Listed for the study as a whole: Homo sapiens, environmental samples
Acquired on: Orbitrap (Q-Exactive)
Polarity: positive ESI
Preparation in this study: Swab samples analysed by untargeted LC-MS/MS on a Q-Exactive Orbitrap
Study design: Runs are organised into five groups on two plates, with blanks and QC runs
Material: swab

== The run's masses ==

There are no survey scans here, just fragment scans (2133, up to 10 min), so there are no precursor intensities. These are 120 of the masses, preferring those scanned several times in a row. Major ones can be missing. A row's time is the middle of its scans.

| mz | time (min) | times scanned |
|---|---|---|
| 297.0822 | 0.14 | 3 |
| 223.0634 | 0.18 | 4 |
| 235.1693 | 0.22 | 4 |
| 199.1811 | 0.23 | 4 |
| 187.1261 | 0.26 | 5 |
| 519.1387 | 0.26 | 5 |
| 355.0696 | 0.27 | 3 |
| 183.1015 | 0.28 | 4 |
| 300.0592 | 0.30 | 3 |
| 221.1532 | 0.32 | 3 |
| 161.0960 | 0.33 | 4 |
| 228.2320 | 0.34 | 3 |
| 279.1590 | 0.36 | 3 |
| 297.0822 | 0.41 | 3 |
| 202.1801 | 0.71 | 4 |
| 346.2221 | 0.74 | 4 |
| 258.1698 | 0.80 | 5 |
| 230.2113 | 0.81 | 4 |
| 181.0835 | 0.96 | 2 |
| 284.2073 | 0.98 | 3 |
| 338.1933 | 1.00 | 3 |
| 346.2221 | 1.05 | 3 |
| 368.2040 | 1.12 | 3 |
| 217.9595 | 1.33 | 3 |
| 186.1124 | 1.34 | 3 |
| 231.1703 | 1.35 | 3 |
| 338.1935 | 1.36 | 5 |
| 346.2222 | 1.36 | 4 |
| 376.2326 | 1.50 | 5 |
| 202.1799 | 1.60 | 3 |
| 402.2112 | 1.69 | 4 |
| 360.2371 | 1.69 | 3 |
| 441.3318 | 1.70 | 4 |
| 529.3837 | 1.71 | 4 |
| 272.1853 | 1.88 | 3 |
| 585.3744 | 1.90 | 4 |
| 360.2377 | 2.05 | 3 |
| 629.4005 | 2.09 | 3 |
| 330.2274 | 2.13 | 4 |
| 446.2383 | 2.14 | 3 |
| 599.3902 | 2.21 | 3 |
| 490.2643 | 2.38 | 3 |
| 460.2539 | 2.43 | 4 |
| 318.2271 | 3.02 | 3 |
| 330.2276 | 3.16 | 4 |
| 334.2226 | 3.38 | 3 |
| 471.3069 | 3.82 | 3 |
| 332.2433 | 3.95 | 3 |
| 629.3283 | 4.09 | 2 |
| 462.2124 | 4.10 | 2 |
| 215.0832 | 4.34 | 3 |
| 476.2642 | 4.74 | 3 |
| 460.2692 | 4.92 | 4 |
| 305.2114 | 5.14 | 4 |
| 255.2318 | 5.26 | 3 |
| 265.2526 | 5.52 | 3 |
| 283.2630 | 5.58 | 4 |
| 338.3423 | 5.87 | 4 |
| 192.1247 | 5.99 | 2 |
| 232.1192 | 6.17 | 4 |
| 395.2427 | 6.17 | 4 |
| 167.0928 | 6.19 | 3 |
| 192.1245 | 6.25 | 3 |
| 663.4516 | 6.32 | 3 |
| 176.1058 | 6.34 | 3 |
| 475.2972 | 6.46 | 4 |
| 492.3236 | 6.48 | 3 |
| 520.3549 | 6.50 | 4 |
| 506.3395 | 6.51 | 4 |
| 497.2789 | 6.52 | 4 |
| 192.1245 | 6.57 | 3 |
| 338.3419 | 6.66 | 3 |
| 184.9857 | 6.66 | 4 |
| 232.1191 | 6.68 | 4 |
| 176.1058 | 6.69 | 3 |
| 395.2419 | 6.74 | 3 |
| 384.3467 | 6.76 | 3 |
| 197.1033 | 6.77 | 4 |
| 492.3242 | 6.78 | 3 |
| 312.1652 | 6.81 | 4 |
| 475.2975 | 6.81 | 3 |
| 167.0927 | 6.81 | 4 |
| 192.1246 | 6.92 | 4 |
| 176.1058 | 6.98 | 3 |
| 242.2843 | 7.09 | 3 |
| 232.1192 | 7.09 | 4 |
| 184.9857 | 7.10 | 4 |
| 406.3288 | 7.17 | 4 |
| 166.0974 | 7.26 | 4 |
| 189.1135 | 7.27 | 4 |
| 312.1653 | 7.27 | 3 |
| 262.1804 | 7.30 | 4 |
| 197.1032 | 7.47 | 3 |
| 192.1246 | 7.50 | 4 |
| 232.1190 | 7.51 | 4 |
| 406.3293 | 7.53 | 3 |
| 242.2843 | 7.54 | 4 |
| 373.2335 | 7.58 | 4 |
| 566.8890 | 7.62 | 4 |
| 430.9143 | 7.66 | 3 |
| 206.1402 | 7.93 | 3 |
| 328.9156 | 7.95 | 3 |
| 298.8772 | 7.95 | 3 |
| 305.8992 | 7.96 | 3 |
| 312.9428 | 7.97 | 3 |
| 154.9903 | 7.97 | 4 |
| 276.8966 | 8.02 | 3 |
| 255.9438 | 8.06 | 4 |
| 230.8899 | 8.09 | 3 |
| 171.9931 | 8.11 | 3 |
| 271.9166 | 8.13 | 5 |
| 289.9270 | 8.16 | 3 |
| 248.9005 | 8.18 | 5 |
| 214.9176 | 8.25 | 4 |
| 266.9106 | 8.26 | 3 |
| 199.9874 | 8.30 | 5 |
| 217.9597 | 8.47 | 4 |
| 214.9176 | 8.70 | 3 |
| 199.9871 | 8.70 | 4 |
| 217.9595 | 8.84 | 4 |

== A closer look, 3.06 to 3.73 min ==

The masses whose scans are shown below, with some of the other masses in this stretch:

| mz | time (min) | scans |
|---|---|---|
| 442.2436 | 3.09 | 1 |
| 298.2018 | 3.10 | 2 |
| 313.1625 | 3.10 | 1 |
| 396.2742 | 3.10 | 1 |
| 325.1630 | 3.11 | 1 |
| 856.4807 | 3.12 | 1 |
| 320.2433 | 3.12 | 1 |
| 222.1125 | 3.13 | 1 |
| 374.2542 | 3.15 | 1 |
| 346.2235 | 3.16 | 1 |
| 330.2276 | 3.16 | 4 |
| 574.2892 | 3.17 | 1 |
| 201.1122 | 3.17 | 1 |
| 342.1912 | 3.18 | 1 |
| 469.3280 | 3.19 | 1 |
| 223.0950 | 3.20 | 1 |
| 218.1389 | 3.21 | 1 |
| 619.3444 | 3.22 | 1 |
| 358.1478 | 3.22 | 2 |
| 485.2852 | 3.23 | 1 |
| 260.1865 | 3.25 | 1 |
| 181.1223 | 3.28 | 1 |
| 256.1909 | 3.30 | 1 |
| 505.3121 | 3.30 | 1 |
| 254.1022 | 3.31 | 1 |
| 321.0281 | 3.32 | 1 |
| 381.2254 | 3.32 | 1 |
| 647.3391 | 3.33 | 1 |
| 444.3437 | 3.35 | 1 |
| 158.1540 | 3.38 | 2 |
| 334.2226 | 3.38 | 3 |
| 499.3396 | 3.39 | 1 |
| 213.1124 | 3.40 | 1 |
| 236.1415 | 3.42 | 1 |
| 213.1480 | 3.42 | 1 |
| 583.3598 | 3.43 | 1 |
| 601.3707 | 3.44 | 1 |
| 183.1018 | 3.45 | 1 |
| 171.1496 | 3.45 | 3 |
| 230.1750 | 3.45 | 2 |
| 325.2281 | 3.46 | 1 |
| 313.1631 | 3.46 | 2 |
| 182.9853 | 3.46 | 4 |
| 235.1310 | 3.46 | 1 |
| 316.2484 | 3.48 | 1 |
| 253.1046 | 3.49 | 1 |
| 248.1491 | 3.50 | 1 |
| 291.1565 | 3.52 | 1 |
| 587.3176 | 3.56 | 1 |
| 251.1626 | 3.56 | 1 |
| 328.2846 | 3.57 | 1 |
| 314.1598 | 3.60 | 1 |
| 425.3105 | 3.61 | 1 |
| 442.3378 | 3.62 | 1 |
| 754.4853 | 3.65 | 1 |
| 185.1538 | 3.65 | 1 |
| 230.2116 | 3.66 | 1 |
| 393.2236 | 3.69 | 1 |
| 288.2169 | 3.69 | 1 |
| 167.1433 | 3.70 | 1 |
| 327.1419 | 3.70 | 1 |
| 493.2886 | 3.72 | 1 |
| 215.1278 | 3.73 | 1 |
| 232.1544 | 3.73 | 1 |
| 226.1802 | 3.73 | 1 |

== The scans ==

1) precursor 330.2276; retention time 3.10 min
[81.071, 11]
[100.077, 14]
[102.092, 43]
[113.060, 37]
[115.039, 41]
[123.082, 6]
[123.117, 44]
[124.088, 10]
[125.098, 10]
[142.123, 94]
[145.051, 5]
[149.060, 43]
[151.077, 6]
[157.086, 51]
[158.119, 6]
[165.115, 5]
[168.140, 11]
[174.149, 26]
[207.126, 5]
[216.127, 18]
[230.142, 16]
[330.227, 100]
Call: Tentative composition C17H32NO5+. This scan alone may not settle the call. (p = 0.70).
Peak formulas, by exact mass: 81.071 C6H9+; 102.092 C5H12NO+; 113.060 C6H9O2+; 115.039 C5H7O3+; 123.082 C8H11O+; 142.123 C8H16NO+; 145.051 C6H9O4+; 149.060 C9H9O2+; 157.086 C8H13O3+; 174.149 C9H20NO2+; 330.227 C17H32NO5+ precursor

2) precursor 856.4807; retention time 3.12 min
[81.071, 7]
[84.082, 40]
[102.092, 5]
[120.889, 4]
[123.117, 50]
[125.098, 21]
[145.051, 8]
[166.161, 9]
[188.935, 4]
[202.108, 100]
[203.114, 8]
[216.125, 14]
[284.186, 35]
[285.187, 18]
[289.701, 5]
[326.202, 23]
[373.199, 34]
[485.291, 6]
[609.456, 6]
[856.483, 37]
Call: Low-mass fragments fit 84.082 C5H10N+, 81.071 C6H9+.

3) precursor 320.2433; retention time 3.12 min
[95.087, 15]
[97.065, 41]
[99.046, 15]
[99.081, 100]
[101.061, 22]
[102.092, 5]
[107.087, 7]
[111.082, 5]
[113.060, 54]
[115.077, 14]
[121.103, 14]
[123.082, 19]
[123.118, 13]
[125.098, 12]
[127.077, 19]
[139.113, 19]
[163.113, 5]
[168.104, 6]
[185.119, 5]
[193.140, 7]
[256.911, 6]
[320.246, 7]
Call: Ion C16H34NO5+, likely [M+NH4]+ of C16H30O5; structure open. This scan alone may not settle the call. (p = 0.75).
Peak formulas, by exact mass: 97.065 C6H9O+; 99.081 C6H11O+; 111.082 C7H11O+; 113.060 C6H9O2+; 163.113 C11H15O+; 320.246 C16H34NO5+ precursor

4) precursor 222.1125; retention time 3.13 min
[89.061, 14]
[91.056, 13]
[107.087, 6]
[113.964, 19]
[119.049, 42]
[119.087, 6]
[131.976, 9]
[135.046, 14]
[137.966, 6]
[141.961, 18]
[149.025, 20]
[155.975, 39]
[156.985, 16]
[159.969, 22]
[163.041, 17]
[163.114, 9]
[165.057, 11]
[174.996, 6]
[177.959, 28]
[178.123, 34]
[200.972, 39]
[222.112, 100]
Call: The ion is C12H16NO3+. This scan alone may not settle the call. Much of the strong signal is not assigned to this ion.

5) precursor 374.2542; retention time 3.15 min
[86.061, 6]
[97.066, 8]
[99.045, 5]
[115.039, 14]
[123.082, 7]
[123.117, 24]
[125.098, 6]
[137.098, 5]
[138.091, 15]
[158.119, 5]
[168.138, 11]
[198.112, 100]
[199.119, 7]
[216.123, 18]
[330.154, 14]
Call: The ion is C19H36NO6+. This scan alone may not settle the call. (p = 0.91).
Peak formulas, by exact mass: 99.045 C5H7O2+; 115.039 C5H7O3+; 158.119 C8H16NO2+; 168.138 C10H18NO+; 198.112 C10H16NO3+; 216.123 C10H18NO4+

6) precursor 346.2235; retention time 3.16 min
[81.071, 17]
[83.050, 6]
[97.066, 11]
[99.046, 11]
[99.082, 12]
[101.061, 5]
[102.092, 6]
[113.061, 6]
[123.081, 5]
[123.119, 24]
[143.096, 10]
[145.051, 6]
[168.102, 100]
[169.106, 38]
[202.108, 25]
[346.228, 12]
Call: The ion is C17H32NO6+. This scan alone may not settle the call. (p = 0.91).
Peak formulas, by exact mass: 83.050 C5H7O+; 101.061 C5H9O2+; 113.061 C6H9O2+; 123.081 C8H11O+; 168.102 C9H14NO2+; 202.108 C9H16NO4+

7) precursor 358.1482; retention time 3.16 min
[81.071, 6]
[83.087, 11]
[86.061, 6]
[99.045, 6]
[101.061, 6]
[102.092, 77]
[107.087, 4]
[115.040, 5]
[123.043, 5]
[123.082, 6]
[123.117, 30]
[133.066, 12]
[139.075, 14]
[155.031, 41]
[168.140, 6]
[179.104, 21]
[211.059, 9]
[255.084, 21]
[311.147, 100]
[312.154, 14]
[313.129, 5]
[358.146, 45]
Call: Low-mass fragments fit 102.092 C5H12NO+.

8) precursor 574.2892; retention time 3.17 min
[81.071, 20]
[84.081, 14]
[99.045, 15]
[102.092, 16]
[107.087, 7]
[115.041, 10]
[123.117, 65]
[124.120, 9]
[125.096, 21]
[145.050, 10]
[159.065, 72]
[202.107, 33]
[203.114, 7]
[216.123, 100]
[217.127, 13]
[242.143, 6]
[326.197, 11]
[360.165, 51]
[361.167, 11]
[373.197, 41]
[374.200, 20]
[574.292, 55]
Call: Low-mass fragments fit 102.092 C5H12NO+, 99.045 C5H7O2+, 84.081 C5H10N+.

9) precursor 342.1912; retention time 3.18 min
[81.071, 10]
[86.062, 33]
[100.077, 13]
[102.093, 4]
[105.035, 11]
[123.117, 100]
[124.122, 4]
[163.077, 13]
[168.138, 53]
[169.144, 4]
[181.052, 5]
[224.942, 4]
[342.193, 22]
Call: Tentative composition C17H28NO6+. (p = 0.53).
Peak formulas, by exact mass: 102.093 C5H12NO+; 168.138 C10H18NO+; 342.193 C17H28NO6+ precursor

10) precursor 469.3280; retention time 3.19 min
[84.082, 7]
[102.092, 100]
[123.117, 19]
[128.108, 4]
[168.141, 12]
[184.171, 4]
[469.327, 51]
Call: Tentative formulas, best first: C25H45N2O6+, score 0.10. Low-mass fragments fit 102.092 C5H12NO+.

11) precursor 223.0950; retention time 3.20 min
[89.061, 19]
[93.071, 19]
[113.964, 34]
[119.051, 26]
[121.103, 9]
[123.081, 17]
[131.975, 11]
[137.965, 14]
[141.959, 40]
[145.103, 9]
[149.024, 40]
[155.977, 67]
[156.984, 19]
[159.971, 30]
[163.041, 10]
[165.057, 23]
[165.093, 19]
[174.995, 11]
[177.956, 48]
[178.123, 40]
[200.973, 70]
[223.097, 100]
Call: Low-mass fragments fit 123.081 C8H11O+.

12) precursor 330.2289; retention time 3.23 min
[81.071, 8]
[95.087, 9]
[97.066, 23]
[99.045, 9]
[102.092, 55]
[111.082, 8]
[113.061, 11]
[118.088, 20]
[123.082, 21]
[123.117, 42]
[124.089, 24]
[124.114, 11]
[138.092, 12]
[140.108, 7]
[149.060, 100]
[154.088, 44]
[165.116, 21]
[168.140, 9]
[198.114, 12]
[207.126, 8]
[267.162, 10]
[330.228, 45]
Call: Low-mass fragments fit 138.092 C8H12NO+, 102.092 C5H12NO+.

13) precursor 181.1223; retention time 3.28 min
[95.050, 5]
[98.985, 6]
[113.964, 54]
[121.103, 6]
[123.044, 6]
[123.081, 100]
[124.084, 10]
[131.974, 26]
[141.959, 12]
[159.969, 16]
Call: The ion is C11H17O2+. This scan alone may not settle the call. Much of the strong signal is not assigned to this ion.

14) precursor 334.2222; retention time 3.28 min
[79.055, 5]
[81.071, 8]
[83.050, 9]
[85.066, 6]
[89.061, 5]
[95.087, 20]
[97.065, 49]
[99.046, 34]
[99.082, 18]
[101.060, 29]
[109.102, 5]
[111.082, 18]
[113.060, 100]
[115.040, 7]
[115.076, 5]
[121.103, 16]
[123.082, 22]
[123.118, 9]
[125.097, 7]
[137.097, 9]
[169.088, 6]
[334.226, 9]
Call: Tentative composition C16H32NO6+. This scan alone may not settle the call. (p = 0.81).
Peak formulas, by exact mass: 79.055 C6H7+; 81.071 C6H9+; 83.050 C5H7O+; 85.066 C5H9O+; 89.061 C4H9O2+; 97.065 C6H9O+; 101.060 C5H9O2+; 109.102 C8H13+; 113.060 C6H9O2+; 115.076 C6H11O2+; 125.097 C8H13O+; 137.097 C9H13O+; 334.226 C16H32NO6+ precursor

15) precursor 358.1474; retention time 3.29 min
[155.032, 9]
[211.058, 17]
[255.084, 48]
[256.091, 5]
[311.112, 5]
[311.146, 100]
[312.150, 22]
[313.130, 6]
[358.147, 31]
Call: Tentative formulas, best first: C14H25NNaO8+, score 0.21.

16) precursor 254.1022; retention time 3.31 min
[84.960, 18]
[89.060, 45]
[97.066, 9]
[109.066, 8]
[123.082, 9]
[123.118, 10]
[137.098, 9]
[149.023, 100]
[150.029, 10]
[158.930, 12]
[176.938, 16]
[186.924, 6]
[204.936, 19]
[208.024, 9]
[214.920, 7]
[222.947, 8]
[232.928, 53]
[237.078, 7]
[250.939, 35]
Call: Ion C12H16NO5+, likely [M+NH4]+ of C12H12O5; structure open. Much of the strong signal is not assigned to this ion.

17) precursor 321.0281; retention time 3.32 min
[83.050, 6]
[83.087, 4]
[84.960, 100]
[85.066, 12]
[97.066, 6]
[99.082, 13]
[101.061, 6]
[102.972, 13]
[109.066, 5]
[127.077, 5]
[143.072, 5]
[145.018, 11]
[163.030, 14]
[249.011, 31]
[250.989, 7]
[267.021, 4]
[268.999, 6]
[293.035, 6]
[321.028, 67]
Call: Low-mass fragments fit 109.066 C7H9O+, 97.066 C6H9O+.

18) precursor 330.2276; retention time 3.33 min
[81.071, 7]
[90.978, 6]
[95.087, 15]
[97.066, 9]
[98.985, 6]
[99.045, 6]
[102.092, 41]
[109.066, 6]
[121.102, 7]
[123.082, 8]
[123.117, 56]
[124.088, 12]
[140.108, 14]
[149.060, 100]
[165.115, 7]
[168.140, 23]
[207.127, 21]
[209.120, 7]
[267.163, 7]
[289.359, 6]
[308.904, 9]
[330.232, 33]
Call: The ion is C17H32NO5+. This scan alone may not settle the call. (p = 0.95).
Peak formulas, by exact mass: 95.087 C7H11+; 97.066 C6H9O+; 99.045 C5H7O2+; 109.066 C7H9O+; 121.102 C9H13+; 149.060 C9H9O2+; 330.232 C17H32NO5+ precursor

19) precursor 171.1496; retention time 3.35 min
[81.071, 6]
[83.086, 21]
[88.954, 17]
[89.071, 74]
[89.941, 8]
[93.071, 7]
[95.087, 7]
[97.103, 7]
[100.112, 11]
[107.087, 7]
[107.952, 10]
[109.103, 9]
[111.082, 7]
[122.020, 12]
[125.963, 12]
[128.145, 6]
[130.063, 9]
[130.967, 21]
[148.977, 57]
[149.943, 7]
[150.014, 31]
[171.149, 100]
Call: Tentative composition C9H19N2O+.

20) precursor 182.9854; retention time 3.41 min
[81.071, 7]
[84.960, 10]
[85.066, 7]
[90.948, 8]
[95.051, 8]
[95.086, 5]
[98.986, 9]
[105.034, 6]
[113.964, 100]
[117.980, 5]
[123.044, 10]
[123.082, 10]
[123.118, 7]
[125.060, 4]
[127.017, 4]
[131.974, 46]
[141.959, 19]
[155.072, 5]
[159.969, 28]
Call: Reads as inorganic or metal-containing ion. (p = 0.80)

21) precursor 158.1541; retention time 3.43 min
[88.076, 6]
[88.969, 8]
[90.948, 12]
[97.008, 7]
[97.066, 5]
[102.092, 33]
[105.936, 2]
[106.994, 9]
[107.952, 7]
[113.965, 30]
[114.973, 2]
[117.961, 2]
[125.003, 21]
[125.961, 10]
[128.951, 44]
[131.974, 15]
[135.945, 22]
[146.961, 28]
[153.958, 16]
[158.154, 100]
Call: Tentative composition C9H20NO+. Much of the strong signal is not assigned to this ion.

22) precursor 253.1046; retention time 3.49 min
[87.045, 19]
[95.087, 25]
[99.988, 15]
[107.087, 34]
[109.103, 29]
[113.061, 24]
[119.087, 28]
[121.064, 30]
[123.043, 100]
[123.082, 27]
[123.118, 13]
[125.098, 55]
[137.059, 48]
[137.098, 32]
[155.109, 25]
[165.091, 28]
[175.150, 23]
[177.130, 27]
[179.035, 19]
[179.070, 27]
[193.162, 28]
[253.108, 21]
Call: The ion is C11H18NaO5+. This ion alone may not settle the call. Much of the strong signal is not assigned to this ion.

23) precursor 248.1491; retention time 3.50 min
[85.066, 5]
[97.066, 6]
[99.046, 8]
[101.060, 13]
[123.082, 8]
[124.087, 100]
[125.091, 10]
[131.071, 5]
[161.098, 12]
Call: Tentative composition C11H22NO5+. This ion alone may not settle the call.

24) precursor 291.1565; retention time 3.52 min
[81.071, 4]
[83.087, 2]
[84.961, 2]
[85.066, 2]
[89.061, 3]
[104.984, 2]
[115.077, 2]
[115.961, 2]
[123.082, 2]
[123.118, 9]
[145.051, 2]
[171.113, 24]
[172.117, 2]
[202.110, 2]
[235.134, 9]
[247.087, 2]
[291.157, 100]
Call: Tentative composition C15H24NaO4+. This scan alone may not settle the call.

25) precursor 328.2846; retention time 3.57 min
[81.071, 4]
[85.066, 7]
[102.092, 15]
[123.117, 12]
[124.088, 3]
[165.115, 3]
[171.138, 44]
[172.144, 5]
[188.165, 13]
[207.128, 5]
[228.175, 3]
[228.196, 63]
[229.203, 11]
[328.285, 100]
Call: Ion C19H38NO3+, likely [M+H]+ of C19H37NO3; structure open. (p = 0.76).
Peak formulas, by exact mass: 102.092 C5H12NO+; 171.138 C10H19O2+; 188.165 C10H22NO2+; 228.196 C13H26NO2+; 328.285 C19H38NO3+ precursor

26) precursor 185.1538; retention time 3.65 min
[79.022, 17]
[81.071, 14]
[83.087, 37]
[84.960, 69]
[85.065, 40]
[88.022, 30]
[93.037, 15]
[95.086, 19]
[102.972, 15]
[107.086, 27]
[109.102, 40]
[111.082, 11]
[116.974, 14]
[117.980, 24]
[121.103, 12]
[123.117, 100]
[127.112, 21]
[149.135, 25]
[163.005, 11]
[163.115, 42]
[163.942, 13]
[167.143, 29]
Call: Ion C11H21O2+, likely [M+H]+ of C11H20O2; structure open.

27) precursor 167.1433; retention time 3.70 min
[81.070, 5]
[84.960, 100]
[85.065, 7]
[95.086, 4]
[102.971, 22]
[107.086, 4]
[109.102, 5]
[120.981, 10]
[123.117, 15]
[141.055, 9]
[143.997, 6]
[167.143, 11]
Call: Comes out with scan 26, and together they fit one molecule, C11H20O2, as [M+H]+ there and [M+H-H2O]+ here. That would make the ion C11H19O+.

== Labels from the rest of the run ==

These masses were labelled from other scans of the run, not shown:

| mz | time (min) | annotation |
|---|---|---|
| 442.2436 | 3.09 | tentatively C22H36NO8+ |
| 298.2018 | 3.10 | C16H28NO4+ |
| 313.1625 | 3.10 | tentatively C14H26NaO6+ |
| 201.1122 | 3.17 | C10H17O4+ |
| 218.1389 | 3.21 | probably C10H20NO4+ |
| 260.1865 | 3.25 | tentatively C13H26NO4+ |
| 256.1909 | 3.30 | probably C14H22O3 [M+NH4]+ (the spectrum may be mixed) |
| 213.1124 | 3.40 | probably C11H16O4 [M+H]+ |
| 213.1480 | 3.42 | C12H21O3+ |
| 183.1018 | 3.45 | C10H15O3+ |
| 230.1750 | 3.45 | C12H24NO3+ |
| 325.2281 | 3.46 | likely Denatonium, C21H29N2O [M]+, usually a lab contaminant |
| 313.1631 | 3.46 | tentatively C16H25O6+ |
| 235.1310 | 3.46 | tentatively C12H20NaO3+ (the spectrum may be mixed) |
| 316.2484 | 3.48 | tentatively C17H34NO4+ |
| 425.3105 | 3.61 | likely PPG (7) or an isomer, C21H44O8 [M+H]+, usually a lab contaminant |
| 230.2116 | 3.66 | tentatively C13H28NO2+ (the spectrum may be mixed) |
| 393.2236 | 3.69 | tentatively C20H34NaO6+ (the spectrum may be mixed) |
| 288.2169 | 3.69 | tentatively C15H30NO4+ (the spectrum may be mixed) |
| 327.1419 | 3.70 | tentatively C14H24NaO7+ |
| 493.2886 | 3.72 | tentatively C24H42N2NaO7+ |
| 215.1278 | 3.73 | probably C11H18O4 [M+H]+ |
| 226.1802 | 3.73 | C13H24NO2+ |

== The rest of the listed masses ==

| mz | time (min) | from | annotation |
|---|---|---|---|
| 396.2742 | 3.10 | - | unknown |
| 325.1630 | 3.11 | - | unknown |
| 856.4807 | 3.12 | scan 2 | unknown |
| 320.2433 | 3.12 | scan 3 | probably C16H30O5 [M+NH4]+ |
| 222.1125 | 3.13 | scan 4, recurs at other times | probably C12H16NO3+ (the spectrum may be mixed) (perhaps background, or a peak's tail) |
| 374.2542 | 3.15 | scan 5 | probably C19H36NO6+ |
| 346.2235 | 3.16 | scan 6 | probably C17H32NO6+ |
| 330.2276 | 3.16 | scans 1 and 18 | tentatively C17H32NO5+ |
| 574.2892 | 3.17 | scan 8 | unknown |
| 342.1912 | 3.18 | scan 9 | tentatively C17H28NO6+ |
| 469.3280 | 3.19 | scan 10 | unknown |
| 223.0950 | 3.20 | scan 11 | unknown |
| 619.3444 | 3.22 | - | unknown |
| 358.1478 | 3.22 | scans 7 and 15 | unknown |
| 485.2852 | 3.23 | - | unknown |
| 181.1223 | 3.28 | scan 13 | probably C11H17O2+ (the spectrum may be mixed) |
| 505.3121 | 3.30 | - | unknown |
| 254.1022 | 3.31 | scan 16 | probably C12H12O5 [M+NH4]+ (the spectrum may be mixed) |
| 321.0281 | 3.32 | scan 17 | unknown |
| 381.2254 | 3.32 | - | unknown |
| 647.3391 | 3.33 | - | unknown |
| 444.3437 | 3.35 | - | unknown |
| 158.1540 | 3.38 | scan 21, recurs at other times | tentatively C9H20NO+ (the spectrum may be mixed) (perhaps background, or a peak's tail) |
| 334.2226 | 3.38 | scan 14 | tentatively C16H32NO6+ |
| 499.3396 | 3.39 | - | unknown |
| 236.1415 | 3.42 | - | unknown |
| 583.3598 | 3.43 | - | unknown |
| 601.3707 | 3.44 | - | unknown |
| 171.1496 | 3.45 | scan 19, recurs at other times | tentatively C9H19N2O+ (perhaps background, or a peak's tail) |
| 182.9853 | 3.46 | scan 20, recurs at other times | probably an inorganic or metal-containing ion (perhaps background, or a peak's tail) |
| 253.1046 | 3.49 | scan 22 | probably C11H18NaO5+ (the spectrum may be mixed) |
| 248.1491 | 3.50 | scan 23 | tentatively C11H22NO5+ |
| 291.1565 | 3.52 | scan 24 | tentatively C15H24NaO4+ |
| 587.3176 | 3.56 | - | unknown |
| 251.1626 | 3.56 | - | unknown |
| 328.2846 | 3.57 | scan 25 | probably C19H37NO3 [M+H]+ |
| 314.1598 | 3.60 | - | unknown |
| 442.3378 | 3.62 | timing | probably [M+NH4]+ of the molecule that gives 425.3105 (likely PPG (7) or an isomer), usually a lab contaminant |
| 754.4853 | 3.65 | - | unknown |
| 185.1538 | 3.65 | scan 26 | probably C11H20O2 [M+H]+ |
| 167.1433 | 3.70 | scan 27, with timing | probably [M+H-H2O]+ of the molecule that gives 185.1538 (C11H20O2) |
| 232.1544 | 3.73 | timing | probably [M+NH4]+ of the molecule that gives 215.1278 (C11H18O4) |

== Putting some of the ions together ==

- At 3.61 min, 2 masses probably come from one molecule, likely PPG (7) or an isomer (C21H44O8), usually a lab contaminant: 425.3105 [M+H]+ and 442.3378 [M+NH4]+.
- At 3.65 min, 2 masses probably come from one molecule, C11H20O2: 185.1538 [M+H]+ and 167.1433 [M+H-H2O]+.
- At 3.73 min, 2 masses probably come from one molecule, C11H18O4: 215.1278 [M+H]+ and 232.1544 [M+NH4]+.